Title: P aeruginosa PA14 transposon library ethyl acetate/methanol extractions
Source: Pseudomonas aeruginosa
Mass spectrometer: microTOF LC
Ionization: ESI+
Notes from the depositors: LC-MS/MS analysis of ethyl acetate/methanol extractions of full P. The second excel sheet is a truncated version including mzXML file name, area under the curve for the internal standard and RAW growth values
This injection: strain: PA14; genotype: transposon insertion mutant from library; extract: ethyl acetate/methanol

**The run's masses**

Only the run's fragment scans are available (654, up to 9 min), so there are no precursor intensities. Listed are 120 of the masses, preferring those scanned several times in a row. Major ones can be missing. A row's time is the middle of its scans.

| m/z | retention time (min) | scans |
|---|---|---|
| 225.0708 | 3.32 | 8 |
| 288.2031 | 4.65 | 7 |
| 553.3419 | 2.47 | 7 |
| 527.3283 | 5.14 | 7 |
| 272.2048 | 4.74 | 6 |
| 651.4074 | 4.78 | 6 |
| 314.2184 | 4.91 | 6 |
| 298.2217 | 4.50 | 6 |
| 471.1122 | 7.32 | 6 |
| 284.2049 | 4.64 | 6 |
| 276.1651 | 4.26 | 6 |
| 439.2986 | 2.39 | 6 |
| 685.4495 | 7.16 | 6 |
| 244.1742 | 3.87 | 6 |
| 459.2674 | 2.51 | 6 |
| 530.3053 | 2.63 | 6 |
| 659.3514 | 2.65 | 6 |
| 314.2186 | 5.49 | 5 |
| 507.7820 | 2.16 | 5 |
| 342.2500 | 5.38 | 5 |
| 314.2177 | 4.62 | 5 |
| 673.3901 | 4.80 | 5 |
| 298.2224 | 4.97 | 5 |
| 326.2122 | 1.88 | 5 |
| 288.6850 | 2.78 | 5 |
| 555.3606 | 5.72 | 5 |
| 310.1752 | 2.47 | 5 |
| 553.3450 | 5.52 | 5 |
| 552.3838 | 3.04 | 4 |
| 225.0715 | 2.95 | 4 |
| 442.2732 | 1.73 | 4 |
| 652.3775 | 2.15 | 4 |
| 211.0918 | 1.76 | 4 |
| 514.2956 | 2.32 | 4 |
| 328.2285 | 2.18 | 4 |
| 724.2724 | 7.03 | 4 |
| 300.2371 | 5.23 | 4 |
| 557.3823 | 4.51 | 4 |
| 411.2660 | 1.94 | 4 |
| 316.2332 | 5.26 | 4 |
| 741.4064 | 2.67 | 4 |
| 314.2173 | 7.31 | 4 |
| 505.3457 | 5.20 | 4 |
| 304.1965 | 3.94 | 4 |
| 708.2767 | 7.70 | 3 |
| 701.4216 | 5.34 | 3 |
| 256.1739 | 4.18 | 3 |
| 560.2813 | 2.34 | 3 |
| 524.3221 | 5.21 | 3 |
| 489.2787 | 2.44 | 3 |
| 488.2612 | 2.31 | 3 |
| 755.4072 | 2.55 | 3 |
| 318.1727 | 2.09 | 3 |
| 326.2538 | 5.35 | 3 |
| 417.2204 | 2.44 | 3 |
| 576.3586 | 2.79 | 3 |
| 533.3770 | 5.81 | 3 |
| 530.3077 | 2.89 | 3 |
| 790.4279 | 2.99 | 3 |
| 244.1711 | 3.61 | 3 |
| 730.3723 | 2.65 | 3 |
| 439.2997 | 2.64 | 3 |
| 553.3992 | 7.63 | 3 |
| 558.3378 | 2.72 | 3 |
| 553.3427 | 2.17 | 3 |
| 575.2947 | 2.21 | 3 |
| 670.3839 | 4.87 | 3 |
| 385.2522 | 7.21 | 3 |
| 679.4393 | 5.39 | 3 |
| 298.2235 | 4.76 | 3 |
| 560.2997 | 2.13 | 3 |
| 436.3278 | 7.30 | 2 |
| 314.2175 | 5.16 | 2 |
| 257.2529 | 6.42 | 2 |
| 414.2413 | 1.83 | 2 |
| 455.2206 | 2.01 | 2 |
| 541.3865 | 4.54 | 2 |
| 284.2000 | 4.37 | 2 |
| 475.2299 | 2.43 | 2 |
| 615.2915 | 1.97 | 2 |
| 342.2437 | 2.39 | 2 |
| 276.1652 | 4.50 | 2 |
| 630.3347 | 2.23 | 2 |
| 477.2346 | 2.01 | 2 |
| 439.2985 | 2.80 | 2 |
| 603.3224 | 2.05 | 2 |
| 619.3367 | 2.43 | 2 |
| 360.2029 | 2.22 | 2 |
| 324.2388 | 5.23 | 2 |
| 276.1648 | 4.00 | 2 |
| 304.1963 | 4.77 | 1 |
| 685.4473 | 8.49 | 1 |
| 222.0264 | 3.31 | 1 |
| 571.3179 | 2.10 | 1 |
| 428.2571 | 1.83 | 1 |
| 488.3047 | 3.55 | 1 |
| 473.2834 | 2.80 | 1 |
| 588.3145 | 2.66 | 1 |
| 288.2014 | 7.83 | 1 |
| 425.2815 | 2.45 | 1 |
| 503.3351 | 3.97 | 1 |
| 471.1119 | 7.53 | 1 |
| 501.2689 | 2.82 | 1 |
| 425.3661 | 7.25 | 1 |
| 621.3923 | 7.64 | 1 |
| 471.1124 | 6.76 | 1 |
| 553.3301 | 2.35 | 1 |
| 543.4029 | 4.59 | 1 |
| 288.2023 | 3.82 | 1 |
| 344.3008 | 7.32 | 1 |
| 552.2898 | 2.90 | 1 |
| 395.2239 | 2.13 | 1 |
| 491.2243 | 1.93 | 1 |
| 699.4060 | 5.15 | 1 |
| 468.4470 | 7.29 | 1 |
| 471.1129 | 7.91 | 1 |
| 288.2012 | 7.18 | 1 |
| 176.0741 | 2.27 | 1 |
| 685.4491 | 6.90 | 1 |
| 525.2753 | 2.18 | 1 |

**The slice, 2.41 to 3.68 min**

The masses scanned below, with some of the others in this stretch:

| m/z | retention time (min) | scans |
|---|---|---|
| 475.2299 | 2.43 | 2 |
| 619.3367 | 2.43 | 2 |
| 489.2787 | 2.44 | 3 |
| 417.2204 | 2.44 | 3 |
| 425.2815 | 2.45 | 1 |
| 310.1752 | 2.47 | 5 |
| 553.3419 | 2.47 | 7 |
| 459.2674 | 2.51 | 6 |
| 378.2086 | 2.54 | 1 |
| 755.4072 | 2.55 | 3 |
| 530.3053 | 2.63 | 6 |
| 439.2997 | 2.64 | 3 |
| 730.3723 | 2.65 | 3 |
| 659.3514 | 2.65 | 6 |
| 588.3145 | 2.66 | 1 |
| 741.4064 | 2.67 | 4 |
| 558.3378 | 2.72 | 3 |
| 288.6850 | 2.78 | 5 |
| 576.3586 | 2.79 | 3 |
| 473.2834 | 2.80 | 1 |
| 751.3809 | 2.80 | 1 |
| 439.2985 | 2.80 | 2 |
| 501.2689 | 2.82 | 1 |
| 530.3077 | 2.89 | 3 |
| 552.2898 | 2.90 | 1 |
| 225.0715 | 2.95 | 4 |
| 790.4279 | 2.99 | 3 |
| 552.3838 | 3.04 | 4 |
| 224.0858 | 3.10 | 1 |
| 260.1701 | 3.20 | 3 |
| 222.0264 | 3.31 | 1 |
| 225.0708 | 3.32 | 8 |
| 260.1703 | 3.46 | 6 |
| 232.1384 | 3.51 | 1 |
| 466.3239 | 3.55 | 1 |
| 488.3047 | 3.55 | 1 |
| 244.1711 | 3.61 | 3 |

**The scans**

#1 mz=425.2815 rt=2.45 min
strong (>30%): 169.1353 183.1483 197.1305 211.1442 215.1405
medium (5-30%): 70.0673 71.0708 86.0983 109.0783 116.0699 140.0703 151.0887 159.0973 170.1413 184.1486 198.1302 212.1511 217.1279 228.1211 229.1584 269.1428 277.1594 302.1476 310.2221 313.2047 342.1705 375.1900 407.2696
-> Ion C21H37N4O5+, likely [M+H]+ of C21H36N4O5; structure open. This scan alone may not settle the call.
Candidates for C21H36N4O5 [M+H]+, with the chance of each: CC(C)CC(N)C(=O)N1CCCC1C(=O)NC(C(=O)N1CCCC1C(=O)O)C(C)C (in silico) (12%); CCC(C)C(N)C(=O)N1CCCC1C(=O)NC(C(=O)N1CCCC1C(=O)O)C(C)C (in silico) (4%); other (84%)
Fragment ions: 86.0983 C5H12N+; 116.0699 C5H10NO2+; 140.0703 C7H10NO2+; 169.1353 C9H17N2O+; 183.1483 C10H19N2O+; 211.1442 C11H19N2O2+; 217.1279 C8H17N4O3+; 228.1211 C11H18NO4+; 229.1584 C16H21O+; 313.2047 C18H25N4O+; 407.2696 C21H35N4O4+

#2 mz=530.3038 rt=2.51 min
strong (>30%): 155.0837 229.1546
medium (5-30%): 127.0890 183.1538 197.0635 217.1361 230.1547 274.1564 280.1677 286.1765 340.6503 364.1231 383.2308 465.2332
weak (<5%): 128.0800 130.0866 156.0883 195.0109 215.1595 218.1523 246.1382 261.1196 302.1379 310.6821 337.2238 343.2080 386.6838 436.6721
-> Tentatively CCC(C)C(NC(=O)C1CCCN1C(=O)CNC(=O)C1CCCN1C(=O)C(N)Cc1ccccc1)C(=O)O or a related isomer (C27H39N5O6, [M+H]+). Class: Polypeptides.
Candidates for C27H39N5O6 [M+H]+, with the chance of each: CCC(C)C(NC(=O)C1CCCN1C(=O)CNC(=O)C1CCCN1C(=O)C(N)Cc1ccccc1)C(=O)O (36%); CC(C)CC(NC(=O)C1CCCN1C(=O)CNC(=O)C1CCCN1C(=O)C(N)Cc1ccccc1)C(=O)O (in silico) (8%); CCC(C)C(NC(=O)C1CCCN1C(=O)C(Cc1ccccc1)NC(=O)C1CCCN1C(=O)CN)C(=O)O (4%); other (52%)
Fragment ions: 128.0800 C5H10N3O+; 155.0837 C12H11+; 229.1546 C11H21N2O3+; 230.1547 C15H20NO+; 286.1765 C13H24N3O4+; 364.1231 C15H18N5O6+

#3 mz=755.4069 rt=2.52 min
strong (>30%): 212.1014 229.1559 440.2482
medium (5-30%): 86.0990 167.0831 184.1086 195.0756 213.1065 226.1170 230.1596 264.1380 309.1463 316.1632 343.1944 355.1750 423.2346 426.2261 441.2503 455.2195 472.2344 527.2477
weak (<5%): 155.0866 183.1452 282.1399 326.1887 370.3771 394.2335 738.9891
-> Ion C33H55N8O12+, likely [M+H]+ of C33H54N8O12; structure open.
Fragment ions: 155.0866 C12H11+; 167.0831 C8H11N2O2+; 184.1086 C8H14N3O2+; 229.1559 C11H21N2O3+; 264.1380 C18H18NO+; 282.1399 C8H20N5O6+; 370.3771 C22H48N3O+

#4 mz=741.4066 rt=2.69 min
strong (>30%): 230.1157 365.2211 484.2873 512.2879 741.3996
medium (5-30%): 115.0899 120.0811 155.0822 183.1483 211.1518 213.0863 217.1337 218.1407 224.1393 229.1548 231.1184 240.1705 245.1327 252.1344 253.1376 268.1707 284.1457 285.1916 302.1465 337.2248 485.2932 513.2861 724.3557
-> Tentatively CCC(C)C(NC(=O)C1CCCN1C(=O)CNC(=O)C1CCCN1C(=O)C(N)Cc1ccccc1)C(=O)N1CCCC1C(=O)NC(CC(N)=O)C(=O)O or a related isomer (C36H52N8O9, [M+H]+).
Fragment ions: 120.0811 C8H10N+; 155.0822 C7H11N2O2+; 183.1483 C10H19N2O+; 217.1337 C13H17N2O+; 224.1393 C11H18N3O2+; 229.1548 C11H21N2O3+; 240.1705 C12H22N3O2+; 252.1344 C12H18N3O3+; 285.1916 C13H25N4O3+; 741.3996 C36H53N8O9+ (precursor)

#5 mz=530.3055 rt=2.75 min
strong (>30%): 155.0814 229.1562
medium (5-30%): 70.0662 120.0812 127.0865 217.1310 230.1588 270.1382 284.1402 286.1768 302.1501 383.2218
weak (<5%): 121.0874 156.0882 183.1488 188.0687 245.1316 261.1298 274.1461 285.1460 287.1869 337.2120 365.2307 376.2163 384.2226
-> Tentatively CCC(C)C(NC(=O)C1CCCN1C(=O)CNC(=O)C1CCCN1C(=O)C(N)Cc1ccccc1)C(=O)O or a related isomer (C27H39N5O6, [M+H]+). Class: Polypeptides.
Candidates for C27H39N5O6 [M+H]+, with the chance of each: CCC(C)C(NC(=O)C1CCCN1C(=O)CNC(=O)C1CCCN1C(=O)C(N)Cc1ccccc1)C(=O)O (36%); CC(C)CC(NC(=O)C1CCCN1C(=O)CNC(=O)C1CCCN1C(=O)C(N)Cc1ccccc1)C(=O)O (in silico) (8%); CCC(C)C(NC(=O)C1CCCN1C(=O)C(Cc1ccccc1)NC(=O)C1CCCN1C(=O)CN)C(=O)O (4%); other (52%)
Fragment ions: 70.0662 C4H8N+; 120.0812 C8H10N+; 127.0865 C6H11N2O+; 155.0814 C7H11N2O2+; 183.1488 C10H19N2O+; 245.1316 C19H17+; 270.1382 C7H20N5O6+; 302.1501 C16H20N3O3+

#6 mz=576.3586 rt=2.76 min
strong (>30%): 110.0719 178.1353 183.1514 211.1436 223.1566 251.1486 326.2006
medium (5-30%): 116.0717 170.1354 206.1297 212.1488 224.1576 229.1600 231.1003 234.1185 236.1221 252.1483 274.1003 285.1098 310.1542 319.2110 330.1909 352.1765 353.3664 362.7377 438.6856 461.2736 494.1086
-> Ion C28H46N7O6+, likely [M+H]+ of C28H45N7O6; structure open. Class: Polypeptides. This scan alone may not settle the call.
Fragment ions: 110.0719 C5H8N3+; 116.0717 C5H10NO2+; 206.1297 C11H16N3O+; 211.1436 C11H19N2O2+; 229.1600 C16H21O+; 234.1185 C7H16N5O4+; 236.1221 C8H18N3O5+; 461.2736 C24H37N4O5+

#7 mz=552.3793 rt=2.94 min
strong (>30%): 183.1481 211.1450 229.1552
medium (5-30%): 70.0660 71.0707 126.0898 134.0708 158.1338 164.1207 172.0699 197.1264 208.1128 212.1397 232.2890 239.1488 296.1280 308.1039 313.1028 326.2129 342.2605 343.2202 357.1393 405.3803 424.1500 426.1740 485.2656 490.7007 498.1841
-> Ion formula probably C28H50N5O6+. This scan alone may not settle the call.
Candidates for C28H49N5O6 [M+H]+, with the chance of each: CCC(C)C(N)C(=O)N1CCCC1C(=O)NC(C(=O)N1CCCC1C(=O)NC(C(=O)O)C(C)CC)C(C)CC (in silico) (10%); other (90%)
Fragment ions: 70.0660 C4H8N+; 134.0708 C7H8N3+; 172.0699 C6H10N3O3+; 183.1481 C10H19N2O+; 208.1128 C15H14N+; 211.1450 C11H19N2O2+; 212.1397 C10H18N3O2+; 229.1552 C11H21N2O3+; 296.1280 C18H18NO3+; 342.2605 C19H36NO4+; 343.2202 C17H31N2O5+; 405.3803 C26H49N2O+

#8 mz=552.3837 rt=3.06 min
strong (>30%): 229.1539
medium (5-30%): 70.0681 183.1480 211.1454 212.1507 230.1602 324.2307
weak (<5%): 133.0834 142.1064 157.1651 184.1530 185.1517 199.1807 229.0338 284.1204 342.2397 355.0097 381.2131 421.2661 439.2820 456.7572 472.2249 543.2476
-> Ion C28H50N5O6+, likely [M+H]+ of C28H49N5O6; structure open.
Candidates for C28H49N5O6 [M+H]+, with the chance of each: CC(C)CC(N)C(=O)N1CCCC1C(=O)NC(CC(C)C)C(=O)N1CCCC1C(=O)NC(CC(C)C)C(=O)O (15%); CCC(C)C(N)C(=O)N1CCCC1C(=O)NC(C(=O)N1CCCC1C(=O)NC(C(=O)O)C(C)CC)C(C)CC (in silico) (3%); other (82%)
Fragment ions: 183.1480 C10H19N2O+; 211.1454 C11H19N2O2+; 229.1539 C11H21N2O3+; 324.2307 C17H30N3O3+

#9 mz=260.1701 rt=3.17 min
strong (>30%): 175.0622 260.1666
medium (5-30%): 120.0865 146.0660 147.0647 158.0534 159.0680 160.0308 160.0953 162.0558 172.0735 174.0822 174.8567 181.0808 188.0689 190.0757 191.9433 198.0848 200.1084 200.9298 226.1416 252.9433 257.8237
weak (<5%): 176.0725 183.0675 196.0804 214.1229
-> Probably not a sample metabolite as such: calcium adduct ion, CaC15H26N+. This scan alone may not settle the call.

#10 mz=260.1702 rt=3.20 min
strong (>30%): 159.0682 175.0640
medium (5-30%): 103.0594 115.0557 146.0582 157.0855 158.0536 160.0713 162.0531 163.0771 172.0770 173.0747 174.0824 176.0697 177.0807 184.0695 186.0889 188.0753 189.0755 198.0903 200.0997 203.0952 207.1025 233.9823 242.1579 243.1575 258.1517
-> Probably not a sample metabolite as such: calcium adduct ion, CaC15H26N+.

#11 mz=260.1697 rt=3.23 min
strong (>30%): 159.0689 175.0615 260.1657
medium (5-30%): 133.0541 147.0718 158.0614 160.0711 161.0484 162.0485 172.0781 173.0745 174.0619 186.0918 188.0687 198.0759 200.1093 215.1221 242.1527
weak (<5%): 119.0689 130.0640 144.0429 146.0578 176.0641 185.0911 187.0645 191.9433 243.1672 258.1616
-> Probably not a sample metabolite as such: calcium adduct ion, CaC15H26N+.

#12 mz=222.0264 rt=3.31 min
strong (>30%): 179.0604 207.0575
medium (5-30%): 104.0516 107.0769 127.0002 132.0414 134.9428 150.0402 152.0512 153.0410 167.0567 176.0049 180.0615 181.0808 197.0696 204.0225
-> Probably not a sample metabolite as such: calcium adduct ion, CaC9H12NOS+.

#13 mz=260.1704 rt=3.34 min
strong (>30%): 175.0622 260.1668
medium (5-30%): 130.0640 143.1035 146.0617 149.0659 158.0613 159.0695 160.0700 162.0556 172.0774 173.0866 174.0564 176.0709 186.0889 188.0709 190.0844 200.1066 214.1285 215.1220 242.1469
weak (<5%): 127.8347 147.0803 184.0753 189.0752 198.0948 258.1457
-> Probably not a sample metabolite as such: calcium adduct ion, CaC15H26N+.

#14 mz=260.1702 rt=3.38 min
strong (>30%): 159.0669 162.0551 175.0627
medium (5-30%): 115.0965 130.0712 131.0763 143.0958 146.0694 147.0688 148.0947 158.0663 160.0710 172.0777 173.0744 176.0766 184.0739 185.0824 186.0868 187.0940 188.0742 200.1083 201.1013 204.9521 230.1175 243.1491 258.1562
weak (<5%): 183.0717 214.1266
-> Probably not a sample metabolite as such: calcium adduct ion, CaC15H26N+.

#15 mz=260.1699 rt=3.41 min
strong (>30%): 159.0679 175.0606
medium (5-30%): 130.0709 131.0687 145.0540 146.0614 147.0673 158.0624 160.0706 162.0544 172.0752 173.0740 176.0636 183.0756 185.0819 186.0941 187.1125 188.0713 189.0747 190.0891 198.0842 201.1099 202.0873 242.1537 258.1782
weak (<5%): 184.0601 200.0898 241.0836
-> Probably not a sample metabolite as such: calcium adduct ion, CaC15H26N+.

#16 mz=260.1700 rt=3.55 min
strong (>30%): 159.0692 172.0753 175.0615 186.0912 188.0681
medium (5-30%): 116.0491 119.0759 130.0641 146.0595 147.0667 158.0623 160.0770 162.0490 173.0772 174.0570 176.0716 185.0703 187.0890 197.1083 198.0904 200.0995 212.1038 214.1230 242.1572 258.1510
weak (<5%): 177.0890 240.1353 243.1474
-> Probably not a sample metabolite as such: calcium adduct ion, CaC15H26N+. This scan alone may not settle the call.

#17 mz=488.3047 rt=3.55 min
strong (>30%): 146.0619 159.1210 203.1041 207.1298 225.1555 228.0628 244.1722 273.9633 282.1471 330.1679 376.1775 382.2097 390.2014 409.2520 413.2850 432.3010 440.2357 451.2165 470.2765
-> Ion formula probably C26H43NNaO6+. This scan alone may not settle the call.
Candidates for C26H43NO6 [M+Na]+, with the chance of each: glycocholic acid, CC(CCC(=O)NCC(=O)O)C1CCC2C3C(O)CC4CC(O)CCC4(C)C3CC(O)C12C (13%); other (87%)
Fragment ions: 146.0619 C9H8NO+; 203.1041 C11H16NaO2+; 244.1722 C16H22NO+; 282.1471 C16H21NNaO2+; 330.1679 C17H25NNaO4+; 376.1775 C18H27NNaO6+; 409.2520 C21H38NaO6+

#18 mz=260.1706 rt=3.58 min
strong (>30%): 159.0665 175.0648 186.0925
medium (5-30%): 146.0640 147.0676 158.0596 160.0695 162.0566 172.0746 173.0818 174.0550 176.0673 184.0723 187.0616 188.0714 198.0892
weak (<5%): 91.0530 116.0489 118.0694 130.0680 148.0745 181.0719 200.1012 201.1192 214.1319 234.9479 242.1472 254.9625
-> Probably not a sample metabolite as such: calcium adduct ion, CaC15H26N+.

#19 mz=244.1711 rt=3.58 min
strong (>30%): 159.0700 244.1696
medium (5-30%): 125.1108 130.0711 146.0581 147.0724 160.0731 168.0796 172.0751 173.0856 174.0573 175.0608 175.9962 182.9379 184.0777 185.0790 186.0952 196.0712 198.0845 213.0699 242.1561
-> Ion formula probably C16H22NO+. This scan alone may not settle the call.

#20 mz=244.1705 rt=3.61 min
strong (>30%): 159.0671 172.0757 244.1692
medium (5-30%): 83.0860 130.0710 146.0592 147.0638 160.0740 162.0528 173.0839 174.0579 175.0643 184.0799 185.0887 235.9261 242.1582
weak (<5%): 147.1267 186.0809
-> Ion C16H22NO+, likely [M+H]+ of C16H21NO; structure open.
Candidates for C16H21NO [M+H]+, with the chance of each: HHQ, CCCCCCCc1cc(=O)c2ccccc2[nH]1 (9%); 2-(5-methylhexyl)-1H-quinolin-4-one, CC(C)CCCCc1cc(=O)c2ccccc2[nH]1 (3%); 2-hexyl-3-methyl-1H-quinolin-4-one, CCCCCCc1[nH]c2ccccc2c(=O)c1C (in silico) (3%); other (85%)
Fragment ions: 83.0860 C6H11+; 146.0592 C9H8NO+; 160.0740 C10H10NO+; 172.0757 C11H10NO+; 244.1692 C16H22NO+ (precursor)

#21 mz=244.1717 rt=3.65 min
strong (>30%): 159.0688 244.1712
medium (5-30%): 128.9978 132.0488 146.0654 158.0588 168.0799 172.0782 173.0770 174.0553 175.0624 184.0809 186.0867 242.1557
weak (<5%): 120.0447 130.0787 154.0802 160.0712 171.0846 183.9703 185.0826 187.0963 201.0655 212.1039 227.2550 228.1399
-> Ion C16H22NO+, likely [M+H]+ of C16H21NO; structure open.

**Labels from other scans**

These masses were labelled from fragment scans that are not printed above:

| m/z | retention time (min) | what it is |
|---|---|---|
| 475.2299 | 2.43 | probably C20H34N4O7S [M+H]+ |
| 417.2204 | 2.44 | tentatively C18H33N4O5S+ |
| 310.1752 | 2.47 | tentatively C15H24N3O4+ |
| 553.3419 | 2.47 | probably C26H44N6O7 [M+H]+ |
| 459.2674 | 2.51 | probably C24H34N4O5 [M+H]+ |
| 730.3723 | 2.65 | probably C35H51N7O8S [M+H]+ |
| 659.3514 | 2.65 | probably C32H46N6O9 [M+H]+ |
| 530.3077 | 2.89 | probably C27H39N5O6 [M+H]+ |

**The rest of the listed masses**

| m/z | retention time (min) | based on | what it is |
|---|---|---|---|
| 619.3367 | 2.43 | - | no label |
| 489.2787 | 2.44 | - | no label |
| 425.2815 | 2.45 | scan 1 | probably C21H36N4O5 [M+H]+ |
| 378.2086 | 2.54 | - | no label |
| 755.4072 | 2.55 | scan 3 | probably C33H54N8O12 [M+H]+ |
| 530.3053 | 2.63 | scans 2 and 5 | tentatively CCC(C)C(NC(=O)C1CCCN1C(=O)CNC(=O)C1CCCN1C(=O)C(N)Cc1ccccc1)C(=O)O or an isomer, C27H39N5O6 [M+H]+ |
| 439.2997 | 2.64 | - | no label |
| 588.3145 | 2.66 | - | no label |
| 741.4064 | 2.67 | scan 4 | tentatively CCC(C)C(NC(=O)C1CCCN1C(=O)CNC(=O)C1CCCN1C(=O)C(N)Cc1ccccc1)C(=O)N1CCCC1C(=O)NC(CC(N)=O)C(=O)O or an isomer, C36H52N8O9 [M+H]+ |
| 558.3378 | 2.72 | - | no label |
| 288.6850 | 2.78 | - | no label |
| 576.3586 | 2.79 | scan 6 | probably C28H45N7O6 [M+H]+ |
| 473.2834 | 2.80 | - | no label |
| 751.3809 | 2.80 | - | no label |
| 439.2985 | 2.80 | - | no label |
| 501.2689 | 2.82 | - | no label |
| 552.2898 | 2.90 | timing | probably [M+Na]+ of the molecule that gives 530.3077 (C27H39N5O6) |
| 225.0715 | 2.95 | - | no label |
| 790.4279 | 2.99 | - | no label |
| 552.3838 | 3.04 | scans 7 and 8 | probably C28H49N5O6 [M+H]+ |
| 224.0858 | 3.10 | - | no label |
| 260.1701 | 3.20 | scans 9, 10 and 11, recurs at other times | probably a calcium adduct ion (perhaps background, or a peak's tail) |
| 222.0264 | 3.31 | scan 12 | probably a calcium adduct ion |
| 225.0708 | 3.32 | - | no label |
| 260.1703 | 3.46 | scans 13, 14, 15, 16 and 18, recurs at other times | probably a calcium adduct ion (perhaps background, or a peak's tail) |
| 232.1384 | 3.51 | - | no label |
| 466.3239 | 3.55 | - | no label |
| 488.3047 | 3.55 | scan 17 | tentatively C26H43NNaO6+ |
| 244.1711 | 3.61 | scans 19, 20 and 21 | probably C16H21NO [M+H]+ |

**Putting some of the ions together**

- At 2.89 min, 2 masses probably come from one molecule, C27H39N5O6: 530.3077 [M+H]+ and 552.2898 [M+Na]+.